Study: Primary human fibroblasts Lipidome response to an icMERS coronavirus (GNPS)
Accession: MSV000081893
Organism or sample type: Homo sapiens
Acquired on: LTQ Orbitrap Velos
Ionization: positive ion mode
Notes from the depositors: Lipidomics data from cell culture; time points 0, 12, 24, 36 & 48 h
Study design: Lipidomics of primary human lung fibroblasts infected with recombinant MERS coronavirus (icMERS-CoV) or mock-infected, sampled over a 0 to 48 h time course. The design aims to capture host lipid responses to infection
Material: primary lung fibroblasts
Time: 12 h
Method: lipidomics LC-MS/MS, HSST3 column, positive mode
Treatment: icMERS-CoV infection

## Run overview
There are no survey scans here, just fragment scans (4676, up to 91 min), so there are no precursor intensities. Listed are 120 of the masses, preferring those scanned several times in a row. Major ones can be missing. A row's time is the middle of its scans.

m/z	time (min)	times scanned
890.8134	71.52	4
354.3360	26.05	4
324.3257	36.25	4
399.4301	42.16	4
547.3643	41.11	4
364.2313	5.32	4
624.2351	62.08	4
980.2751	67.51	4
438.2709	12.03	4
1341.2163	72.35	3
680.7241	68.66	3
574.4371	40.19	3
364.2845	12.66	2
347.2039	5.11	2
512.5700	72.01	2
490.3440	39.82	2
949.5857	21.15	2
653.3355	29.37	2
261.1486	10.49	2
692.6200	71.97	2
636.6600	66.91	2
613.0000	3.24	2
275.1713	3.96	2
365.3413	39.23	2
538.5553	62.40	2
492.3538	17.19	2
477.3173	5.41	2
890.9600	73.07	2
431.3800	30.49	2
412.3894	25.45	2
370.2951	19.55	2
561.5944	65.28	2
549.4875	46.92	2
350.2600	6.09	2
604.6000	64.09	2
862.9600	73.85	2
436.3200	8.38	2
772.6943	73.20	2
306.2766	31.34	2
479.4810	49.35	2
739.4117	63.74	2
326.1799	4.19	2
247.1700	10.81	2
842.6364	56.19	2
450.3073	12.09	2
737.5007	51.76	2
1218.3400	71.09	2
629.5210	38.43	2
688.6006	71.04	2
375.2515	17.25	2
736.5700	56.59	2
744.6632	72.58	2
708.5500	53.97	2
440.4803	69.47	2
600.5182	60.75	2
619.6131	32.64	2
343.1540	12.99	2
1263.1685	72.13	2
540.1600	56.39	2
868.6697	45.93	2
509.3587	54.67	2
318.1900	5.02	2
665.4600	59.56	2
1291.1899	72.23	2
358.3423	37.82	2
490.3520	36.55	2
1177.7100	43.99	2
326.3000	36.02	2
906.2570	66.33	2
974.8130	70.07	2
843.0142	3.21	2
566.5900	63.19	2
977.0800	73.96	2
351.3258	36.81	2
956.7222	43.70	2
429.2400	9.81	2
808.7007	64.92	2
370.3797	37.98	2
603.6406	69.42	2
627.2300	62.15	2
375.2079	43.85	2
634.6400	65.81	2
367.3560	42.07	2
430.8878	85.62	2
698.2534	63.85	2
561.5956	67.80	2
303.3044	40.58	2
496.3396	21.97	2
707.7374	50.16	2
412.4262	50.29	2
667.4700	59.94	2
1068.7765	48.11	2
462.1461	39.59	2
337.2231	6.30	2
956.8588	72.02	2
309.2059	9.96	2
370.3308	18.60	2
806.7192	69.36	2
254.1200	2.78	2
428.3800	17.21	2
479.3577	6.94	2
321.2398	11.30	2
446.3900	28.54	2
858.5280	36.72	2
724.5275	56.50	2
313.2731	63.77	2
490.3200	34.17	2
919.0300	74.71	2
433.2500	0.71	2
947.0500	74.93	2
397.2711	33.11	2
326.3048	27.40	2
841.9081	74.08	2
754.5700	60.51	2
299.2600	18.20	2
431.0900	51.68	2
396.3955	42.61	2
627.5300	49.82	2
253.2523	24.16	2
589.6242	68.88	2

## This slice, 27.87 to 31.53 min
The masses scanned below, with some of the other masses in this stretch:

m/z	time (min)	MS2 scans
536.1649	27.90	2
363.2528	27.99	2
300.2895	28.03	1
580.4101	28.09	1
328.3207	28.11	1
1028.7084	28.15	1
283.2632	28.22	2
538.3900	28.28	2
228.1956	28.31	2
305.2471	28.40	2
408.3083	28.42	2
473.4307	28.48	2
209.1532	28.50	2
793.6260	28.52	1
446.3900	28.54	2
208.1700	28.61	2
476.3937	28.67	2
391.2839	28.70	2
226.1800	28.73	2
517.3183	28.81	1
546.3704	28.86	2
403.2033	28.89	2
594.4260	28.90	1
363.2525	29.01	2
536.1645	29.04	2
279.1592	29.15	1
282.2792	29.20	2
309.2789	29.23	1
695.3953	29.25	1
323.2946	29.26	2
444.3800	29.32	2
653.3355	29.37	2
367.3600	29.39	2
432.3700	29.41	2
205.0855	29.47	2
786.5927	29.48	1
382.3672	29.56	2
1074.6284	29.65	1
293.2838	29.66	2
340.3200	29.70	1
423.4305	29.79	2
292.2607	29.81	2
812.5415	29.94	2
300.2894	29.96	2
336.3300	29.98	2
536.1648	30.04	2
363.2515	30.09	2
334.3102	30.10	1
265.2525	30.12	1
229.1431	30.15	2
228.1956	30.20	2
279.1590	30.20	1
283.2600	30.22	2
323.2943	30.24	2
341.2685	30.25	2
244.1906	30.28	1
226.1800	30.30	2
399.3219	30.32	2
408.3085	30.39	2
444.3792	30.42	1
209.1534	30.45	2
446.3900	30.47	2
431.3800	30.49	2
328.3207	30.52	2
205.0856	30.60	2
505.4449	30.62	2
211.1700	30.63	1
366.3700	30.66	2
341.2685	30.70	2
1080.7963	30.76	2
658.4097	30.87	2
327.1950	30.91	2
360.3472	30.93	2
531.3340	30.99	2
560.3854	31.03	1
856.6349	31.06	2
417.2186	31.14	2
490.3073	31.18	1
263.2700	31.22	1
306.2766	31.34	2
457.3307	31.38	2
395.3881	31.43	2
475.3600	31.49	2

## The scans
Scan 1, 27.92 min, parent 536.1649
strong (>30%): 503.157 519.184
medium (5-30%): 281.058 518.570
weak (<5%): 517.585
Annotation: Likely siloxane background ion. This scan alone may not settle the call. (p = 0.93)

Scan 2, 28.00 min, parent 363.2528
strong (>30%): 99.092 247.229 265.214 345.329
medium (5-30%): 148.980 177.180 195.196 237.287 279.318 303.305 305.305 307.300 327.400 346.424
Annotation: The ion is C22H35O4+. This scan alone may not settle the call.

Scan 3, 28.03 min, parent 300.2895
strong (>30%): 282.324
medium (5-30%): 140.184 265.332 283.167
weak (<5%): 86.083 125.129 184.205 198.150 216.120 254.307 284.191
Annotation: The ion is C18H38NO2+.

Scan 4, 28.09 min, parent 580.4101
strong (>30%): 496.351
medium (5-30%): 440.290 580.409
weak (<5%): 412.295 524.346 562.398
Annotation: Best ion formula, uncertain: C35H54N3O4+. (p = 0.64).
Fragment ions:
580.409 C35H54N3O4+ (precursor)
496.351 C30H46N3O3+ loss of C5H8O
440.290 C26H38N3O3+

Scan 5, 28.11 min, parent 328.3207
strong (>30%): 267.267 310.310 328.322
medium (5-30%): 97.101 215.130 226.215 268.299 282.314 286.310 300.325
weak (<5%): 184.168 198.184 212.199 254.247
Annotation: Tentatively NAE 18:0, CCCCCCCCCCCCCCCCCC(=O)NCCO or a related isomer (C20H41NO2, [M+H]+). (p = 0.56).
Fragment ions:
328.322 C20H42NO2+ (precursor)
310.310 C20H40NO+ loss of H2O
300.325 C19H42NO+ loss of CO
286.310 C18H40NO+ loss of C2H2O
282.314 C19H40N+ loss of CH2O2
268.299 C18H38N+ loss of C2H4O2
267.267 C18H35O+ loss of C2H7NO
254.247 C16H32NO+ loss of C4H10O
226.215 C14H28NO+
212.199 C13H26NO+
198.184 C12H24NO+
184.168 C11H22NO+
97.101 C7H13+
Candidates for C20H41NO2 [M+H]+, with the chance of each:
NAE 18:0, CCCCCCCCCCCCCCCCCC(=O)NCCO 0.17
N-(hydroxymethyl)-N-methyloctadecanamide, CCCCCCCCCCCCCCCCCC(=O)N(C)CO 0.07
other 0.76

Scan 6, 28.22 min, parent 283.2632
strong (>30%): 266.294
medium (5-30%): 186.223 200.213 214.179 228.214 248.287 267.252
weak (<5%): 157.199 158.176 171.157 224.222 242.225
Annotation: The ion is C18H35O2+. This scan alone may not settle the call. Much of the strong signal is not assigned to this ion.

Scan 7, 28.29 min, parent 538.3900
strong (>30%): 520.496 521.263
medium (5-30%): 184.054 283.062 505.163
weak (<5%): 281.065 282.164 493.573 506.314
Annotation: Best ion formula, uncertain: C27H57NO7P+. This scan alone may not settle the call. Much of the strong signal is not assigned to this ion.

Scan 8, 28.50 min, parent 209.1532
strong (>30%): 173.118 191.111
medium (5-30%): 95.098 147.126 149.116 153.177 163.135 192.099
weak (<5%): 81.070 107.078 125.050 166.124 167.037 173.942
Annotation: Best ion formula, uncertain: C13H21O2+. Much of the strong signal is not assigned to this ion.

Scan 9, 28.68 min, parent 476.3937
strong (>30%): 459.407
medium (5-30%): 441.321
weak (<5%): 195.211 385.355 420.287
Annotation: Best ion formula, uncertain: C26H54NO6+. This scan alone may not settle the call. Much of the strong signal is not assigned to this ion.

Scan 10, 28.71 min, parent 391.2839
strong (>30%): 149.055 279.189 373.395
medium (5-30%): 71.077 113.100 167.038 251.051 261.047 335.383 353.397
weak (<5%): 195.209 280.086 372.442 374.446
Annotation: Best ion formula, uncertain: C24H39O4+. Much of the strong signal is not assigned to this ion.

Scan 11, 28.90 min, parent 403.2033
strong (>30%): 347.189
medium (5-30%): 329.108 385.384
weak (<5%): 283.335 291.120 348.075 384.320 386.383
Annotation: Ranked ion formulas (unconfirmed): C22H31N2O3S+ 0.08.

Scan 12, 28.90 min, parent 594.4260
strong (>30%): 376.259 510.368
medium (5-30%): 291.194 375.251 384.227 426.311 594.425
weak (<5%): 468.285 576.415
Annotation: Ranked ion formulas (unconfirmed): C34H61NO5P+ 0.42; C36H56N3O4+ 0.09.

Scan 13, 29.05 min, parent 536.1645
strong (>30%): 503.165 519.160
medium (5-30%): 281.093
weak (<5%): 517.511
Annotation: Likely siloxane background ion. This scan alone may not settle the call. (p = 0.93)

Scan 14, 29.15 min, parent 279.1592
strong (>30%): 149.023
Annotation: Tentatively Dibutyl phthalate, CCCCOC(=O)c1ccccc1C(=O)OCCCC or a related isomer (C16H22O4, [M+H]+). (p = 0.52). Class: Benzene and substituted derivatives.
Fragment ions:
149.023 C8H5O3+

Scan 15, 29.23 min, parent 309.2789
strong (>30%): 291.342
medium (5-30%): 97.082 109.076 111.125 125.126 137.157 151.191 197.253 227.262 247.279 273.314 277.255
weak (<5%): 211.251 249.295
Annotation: The ion is C20H37O2+. This scan alone may not settle the call. Much of the strong signal is not assigned to this ion.

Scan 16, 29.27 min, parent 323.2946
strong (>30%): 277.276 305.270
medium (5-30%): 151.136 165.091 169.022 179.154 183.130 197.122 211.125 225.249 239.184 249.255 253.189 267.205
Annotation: The ion is C21H39O2+. This scan alone may not settle the call. Much of the strong signal is not assigned to this ion.

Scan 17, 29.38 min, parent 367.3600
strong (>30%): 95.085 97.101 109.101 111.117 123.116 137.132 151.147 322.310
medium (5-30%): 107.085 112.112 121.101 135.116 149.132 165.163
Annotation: Small ions: 165.163 C12H21+, 151.147 C11H19+, 149.132 C11H17+, 137.132 C10H17+, 135.116 C10H15+, 123.116 C9H15+, 121.101 C9H13+, 112.112 C7H14N+, 111.117 C8H15+, 109.101 C8H13+, 107.085 C8H11+, 97.101 C7H13+, 95.085 C7H11+.

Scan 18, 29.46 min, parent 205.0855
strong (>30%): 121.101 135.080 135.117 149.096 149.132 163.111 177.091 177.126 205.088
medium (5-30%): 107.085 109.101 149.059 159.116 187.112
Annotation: The ion is C12H13O3+. (p = 0.94).
Fragment ions:
205.088 C12H13O3+ (precursor)
177.091 C11H13O2+ loss of CO
149.096 C10H13O+ loss of C2O2
149.059 C9H9O2+ loss of C3H4O
135.080 C9H11O+ loss of C3H2O2
121.101 C9H13+ loss of C3O3
107.085 C8H11+ loss of C4H2O3

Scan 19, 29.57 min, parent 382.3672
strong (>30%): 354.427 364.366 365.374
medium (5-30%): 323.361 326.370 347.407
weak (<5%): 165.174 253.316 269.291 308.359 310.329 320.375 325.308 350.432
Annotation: Best ion formula, uncertain: C24H48NO2+. Much of the strong signal is not assigned to this ion.

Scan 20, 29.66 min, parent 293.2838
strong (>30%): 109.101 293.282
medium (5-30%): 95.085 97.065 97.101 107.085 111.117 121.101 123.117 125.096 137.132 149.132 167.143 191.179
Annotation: The ion is C20H37O+. (p = 1.00).
Fragment ions:
293.282 C20H37O+ (precursor)
191.179 C14H23+
167.143 C11H19O+
149.132 C11H17+
137.132 C10H17+
125.096 C8H13O+
123.117 C9H15+
121.101 C9H13+
111.117 C8H15+
109.101 C8H13+
107.085 C8H11+
97.101 C7H13+
97.065 C6H9O+
95.085 C7H11+

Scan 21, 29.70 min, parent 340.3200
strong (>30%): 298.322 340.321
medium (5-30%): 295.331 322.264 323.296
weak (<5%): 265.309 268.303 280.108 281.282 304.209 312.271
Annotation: Best ion formula, uncertain: C21H42NO2+. (p = 0.79).
Fragment ions:
340.321 C21H42NO2+ (precursor)
323.296 C21H39O2+ loss of NH3

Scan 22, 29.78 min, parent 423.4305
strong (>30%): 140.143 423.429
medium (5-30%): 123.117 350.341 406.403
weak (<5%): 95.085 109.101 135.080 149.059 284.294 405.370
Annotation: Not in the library, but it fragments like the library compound (CCCCCCCCCCCCCCCCCC(=O)NCCCCCN) offset by +54.0470 = +C4H6. (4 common, 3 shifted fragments) So [M+H]+ of C27H54N2O. The link is tentative.
Fragment ions:
423.429 C27H55N2O+ (precursor)
406.403 C27H52NO+ loss of NH3
284.294 C18H38NO+
140.143 C9H18N+
123.117 C9H15+
109.101 C8H13+
95.085 C7H11+

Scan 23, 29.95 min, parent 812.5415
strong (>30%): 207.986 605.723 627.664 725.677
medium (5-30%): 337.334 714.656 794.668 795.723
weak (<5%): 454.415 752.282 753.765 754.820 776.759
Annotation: Best ion formula, uncertain: C44H79NO10P+. Much of the strong signal is not assigned to this ion.

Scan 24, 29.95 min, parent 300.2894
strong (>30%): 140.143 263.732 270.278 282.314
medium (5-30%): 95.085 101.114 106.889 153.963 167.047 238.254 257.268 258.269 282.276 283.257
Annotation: Best ion formula, uncertain: C18H38NO2+.

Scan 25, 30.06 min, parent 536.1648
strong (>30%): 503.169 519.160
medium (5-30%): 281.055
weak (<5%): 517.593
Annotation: Likely siloxane background ion. This scan alone may not settle the call. (p = 0.93)

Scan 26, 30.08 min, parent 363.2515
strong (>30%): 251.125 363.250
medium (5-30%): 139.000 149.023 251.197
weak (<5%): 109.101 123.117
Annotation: [M+Na]+ of C20H36O4; probably Bis(2-ethylhexyl), CCCCC(CC)COC(=O)C=CC(=O)OCC(CC)CCCC or a near isomer. (p = 0.76). Class: Fatty Acyls.
Fragment ions:
363.250 C20H36NaO4+ (precursor)
251.197 C14H28NaO2+
251.125 C12H20NaO4+
139.000 C4H4NaO4+
Candidates for C20H36O4 [M+Na]+, with the chance of each:
Bis(2-ethylhexyl), CCCCC(CC)COC(=O)C=CC(=O)OCC(CC)CCCC 0.38
2-Butenedioic acid (2Z)-, dioctyl ester, CCCCCCCCOC(=O)C=CC(=O)OCCCCCCCC 0.07
bis(6-methylheptyl) (Z)-but-2-enedioate, CC(C)CCCCCOC(=O)C=CC(=O)OCCCCCC(C)C 0.03
other 0.52

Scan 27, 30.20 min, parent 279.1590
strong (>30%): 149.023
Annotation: Tentatively Dibutyl phthalate, CCCCOC(=O)c1ccccc1C(=O)OCCCC or a related isomer (C16H22O4, [M+H]+). (p = 0.52).
Fragment ions:
149.023 C8H5O3+

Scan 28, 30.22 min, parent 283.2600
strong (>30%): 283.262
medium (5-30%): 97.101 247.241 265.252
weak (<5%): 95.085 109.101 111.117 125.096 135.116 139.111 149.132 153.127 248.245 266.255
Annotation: The ion is C18H35O2+. (p = 1.00).
Fragment ions:
283.262 C18H35O2+ (precursor)
265.252 C18H33O+ loss of H2O
247.241 C18H31+ loss of 2 H2O
153.127 C10H17O+
149.132 C11H17+
139.111 C9H15O+
135.116 C10H15+
125.096 C8H13O+
111.117 C8H15+
109.101 C8H13+
97.101 C7H13+
95.085 C7H11+

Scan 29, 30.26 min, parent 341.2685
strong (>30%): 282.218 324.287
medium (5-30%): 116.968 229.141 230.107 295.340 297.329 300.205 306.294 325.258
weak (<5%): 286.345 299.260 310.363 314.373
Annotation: Best ion formula, uncertain: C20H37O4+. This ion alone may not settle the call. Much of the strong signal is not assigned to this ion.

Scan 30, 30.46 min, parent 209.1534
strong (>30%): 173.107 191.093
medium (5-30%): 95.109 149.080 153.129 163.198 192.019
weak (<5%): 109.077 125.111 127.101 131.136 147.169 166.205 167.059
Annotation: The ion is C13H21O2+. This scan alone may not settle the call. Much of the strong signal is not assigned to this ion.

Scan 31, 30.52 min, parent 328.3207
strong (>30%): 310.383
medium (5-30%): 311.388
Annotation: The ion is C20H42NO2+. Much of the strong signal is not assigned to this ion.

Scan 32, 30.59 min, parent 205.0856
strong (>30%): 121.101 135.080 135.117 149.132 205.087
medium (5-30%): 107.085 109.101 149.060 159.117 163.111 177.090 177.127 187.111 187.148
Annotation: The ion is C12H13O3+.

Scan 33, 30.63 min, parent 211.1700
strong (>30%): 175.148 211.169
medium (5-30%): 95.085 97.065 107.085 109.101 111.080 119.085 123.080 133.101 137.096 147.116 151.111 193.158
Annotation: Level 3: related to the [M+H-H2O]+ ion of 3-hydroxylauric acid, CCCCCCCCCC(O)CC(=O)O, with +C (+12.0000 Da). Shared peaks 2, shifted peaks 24. That gives C13H23O2+. The scaffold is a hypothesis.
Fragment ions:
211.169 C13H23O2+ (precursor)
193.158 C13H21O+ loss of H2O
175.148 C13H19+ loss of 2 H2O
151.111 C10H15O+ loss of C3H8O
147.116 C11H15+
137.096 C9H13O+ loss of C4H10O
133.101 C10H13+
123.080 C8H11O+ loss of C5H12O
111.080 C7H11O+
109.101 C8H13+
107.085 C8H11+
97.065 C6H9O+
95.085 C7H11+

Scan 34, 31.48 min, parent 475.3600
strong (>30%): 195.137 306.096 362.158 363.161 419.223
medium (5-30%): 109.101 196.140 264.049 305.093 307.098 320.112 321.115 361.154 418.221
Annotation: Small ions: 109.101 C8H13+.

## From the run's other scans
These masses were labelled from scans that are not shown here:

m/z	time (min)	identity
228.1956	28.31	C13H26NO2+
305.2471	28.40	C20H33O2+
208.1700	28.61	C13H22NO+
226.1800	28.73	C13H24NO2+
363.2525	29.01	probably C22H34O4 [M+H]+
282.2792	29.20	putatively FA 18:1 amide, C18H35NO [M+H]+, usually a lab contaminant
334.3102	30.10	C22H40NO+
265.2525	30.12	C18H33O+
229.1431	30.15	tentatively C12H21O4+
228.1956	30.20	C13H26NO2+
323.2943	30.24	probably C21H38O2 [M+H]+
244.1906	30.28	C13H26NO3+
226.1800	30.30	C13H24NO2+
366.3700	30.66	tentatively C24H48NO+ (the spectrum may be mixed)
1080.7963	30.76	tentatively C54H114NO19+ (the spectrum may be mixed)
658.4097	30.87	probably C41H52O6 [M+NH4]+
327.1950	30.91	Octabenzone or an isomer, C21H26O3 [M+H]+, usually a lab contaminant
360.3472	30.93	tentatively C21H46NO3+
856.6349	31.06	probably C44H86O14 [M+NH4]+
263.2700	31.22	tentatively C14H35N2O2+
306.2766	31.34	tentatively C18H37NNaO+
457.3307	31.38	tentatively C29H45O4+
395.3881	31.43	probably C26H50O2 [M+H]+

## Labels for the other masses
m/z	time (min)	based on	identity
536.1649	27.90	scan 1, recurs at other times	probably a siloxane background ion (perhaps background, or a peak's tail)
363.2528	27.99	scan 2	probably C22H35O4+
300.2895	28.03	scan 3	probably C18H38NO2+
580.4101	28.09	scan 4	tentatively C35H54N3O4+
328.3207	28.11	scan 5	tentatively NAE 18:0 or an isomer, C20H41NO2 [M+H]+
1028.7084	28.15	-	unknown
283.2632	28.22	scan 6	probably C18H35O2+ (the spectrum may be mixed)
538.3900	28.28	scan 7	tentatively C27H57NO7P+ (the spectrum may be mixed)
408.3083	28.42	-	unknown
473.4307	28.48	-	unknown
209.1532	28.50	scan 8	tentatively C13H21O2+ (the spectrum may be mixed)
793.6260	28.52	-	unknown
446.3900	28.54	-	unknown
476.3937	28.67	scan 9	tentatively C26H54NO6+ (the spectrum may be mixed)
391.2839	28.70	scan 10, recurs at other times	tentatively C24H39O4+ (the spectrum may be mixed) (perhaps background, or a peak's tail)
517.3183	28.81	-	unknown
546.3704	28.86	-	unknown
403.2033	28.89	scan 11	unknown
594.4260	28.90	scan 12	unknown
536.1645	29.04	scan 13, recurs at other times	probably a siloxane background ion (perhaps background, or a peak's tail)
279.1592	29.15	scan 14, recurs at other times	tentatively Dibutyl phthalate or an isomer, C16H22O4 [M+H]+, usually a lab contaminant (perhaps background, or a peak's tail)
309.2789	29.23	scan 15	probably C20H37O2+ (the spectrum may be mixed)
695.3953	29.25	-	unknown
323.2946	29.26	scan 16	probably C21H39O2+ (the spectrum may be mixed)
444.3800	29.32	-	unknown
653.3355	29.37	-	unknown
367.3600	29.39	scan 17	unknown
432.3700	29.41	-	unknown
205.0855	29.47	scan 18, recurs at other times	C12H13O3+ (perhaps background, or a peak's tail)
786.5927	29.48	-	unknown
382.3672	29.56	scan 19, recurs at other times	tentatively C24H48NO2+ (the spectrum may be mixed) (perhaps background, or a peak's tail)
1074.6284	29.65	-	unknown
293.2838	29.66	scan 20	C20H37O+
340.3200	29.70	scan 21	tentatively C21H42NO2+
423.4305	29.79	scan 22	probably C27H54N2O [M+H]+
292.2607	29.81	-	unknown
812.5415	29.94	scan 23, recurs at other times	tentatively C44H79NO10P+ (the spectrum may be mixed) (perhaps background, or a peak's tail)
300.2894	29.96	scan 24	tentatively C18H38NO2+
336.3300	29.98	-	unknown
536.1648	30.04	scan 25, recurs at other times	probably a siloxane background ion (perhaps background, or a peak's tail)
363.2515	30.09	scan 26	likely Bis(2-ethylhexyl) or an isomer, C20H36O4 [M+Na]+, usually a lab contaminant
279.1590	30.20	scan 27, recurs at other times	tentatively Dibutyl phthalate or an isomer, C16H22O4 [M+H]+, usually a lab contaminant (perhaps background, or a peak's tail)
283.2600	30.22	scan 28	C18H35O2+
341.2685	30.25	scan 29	tentatively C20H37O4+ (the spectrum may be mixed)
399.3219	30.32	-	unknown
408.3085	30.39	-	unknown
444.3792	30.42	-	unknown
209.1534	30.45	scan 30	probably C13H21O2+ (the spectrum may be mixed)
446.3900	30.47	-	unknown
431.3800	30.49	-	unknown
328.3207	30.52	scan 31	probably C20H42NO2+ (the spectrum may be mixed)
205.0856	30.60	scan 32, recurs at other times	probably C12H13O3+ (perhaps background, or a peak's tail)
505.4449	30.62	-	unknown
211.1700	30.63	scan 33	C13H23O2+
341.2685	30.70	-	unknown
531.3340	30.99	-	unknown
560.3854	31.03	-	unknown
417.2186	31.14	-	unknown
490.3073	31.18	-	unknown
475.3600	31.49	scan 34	unknown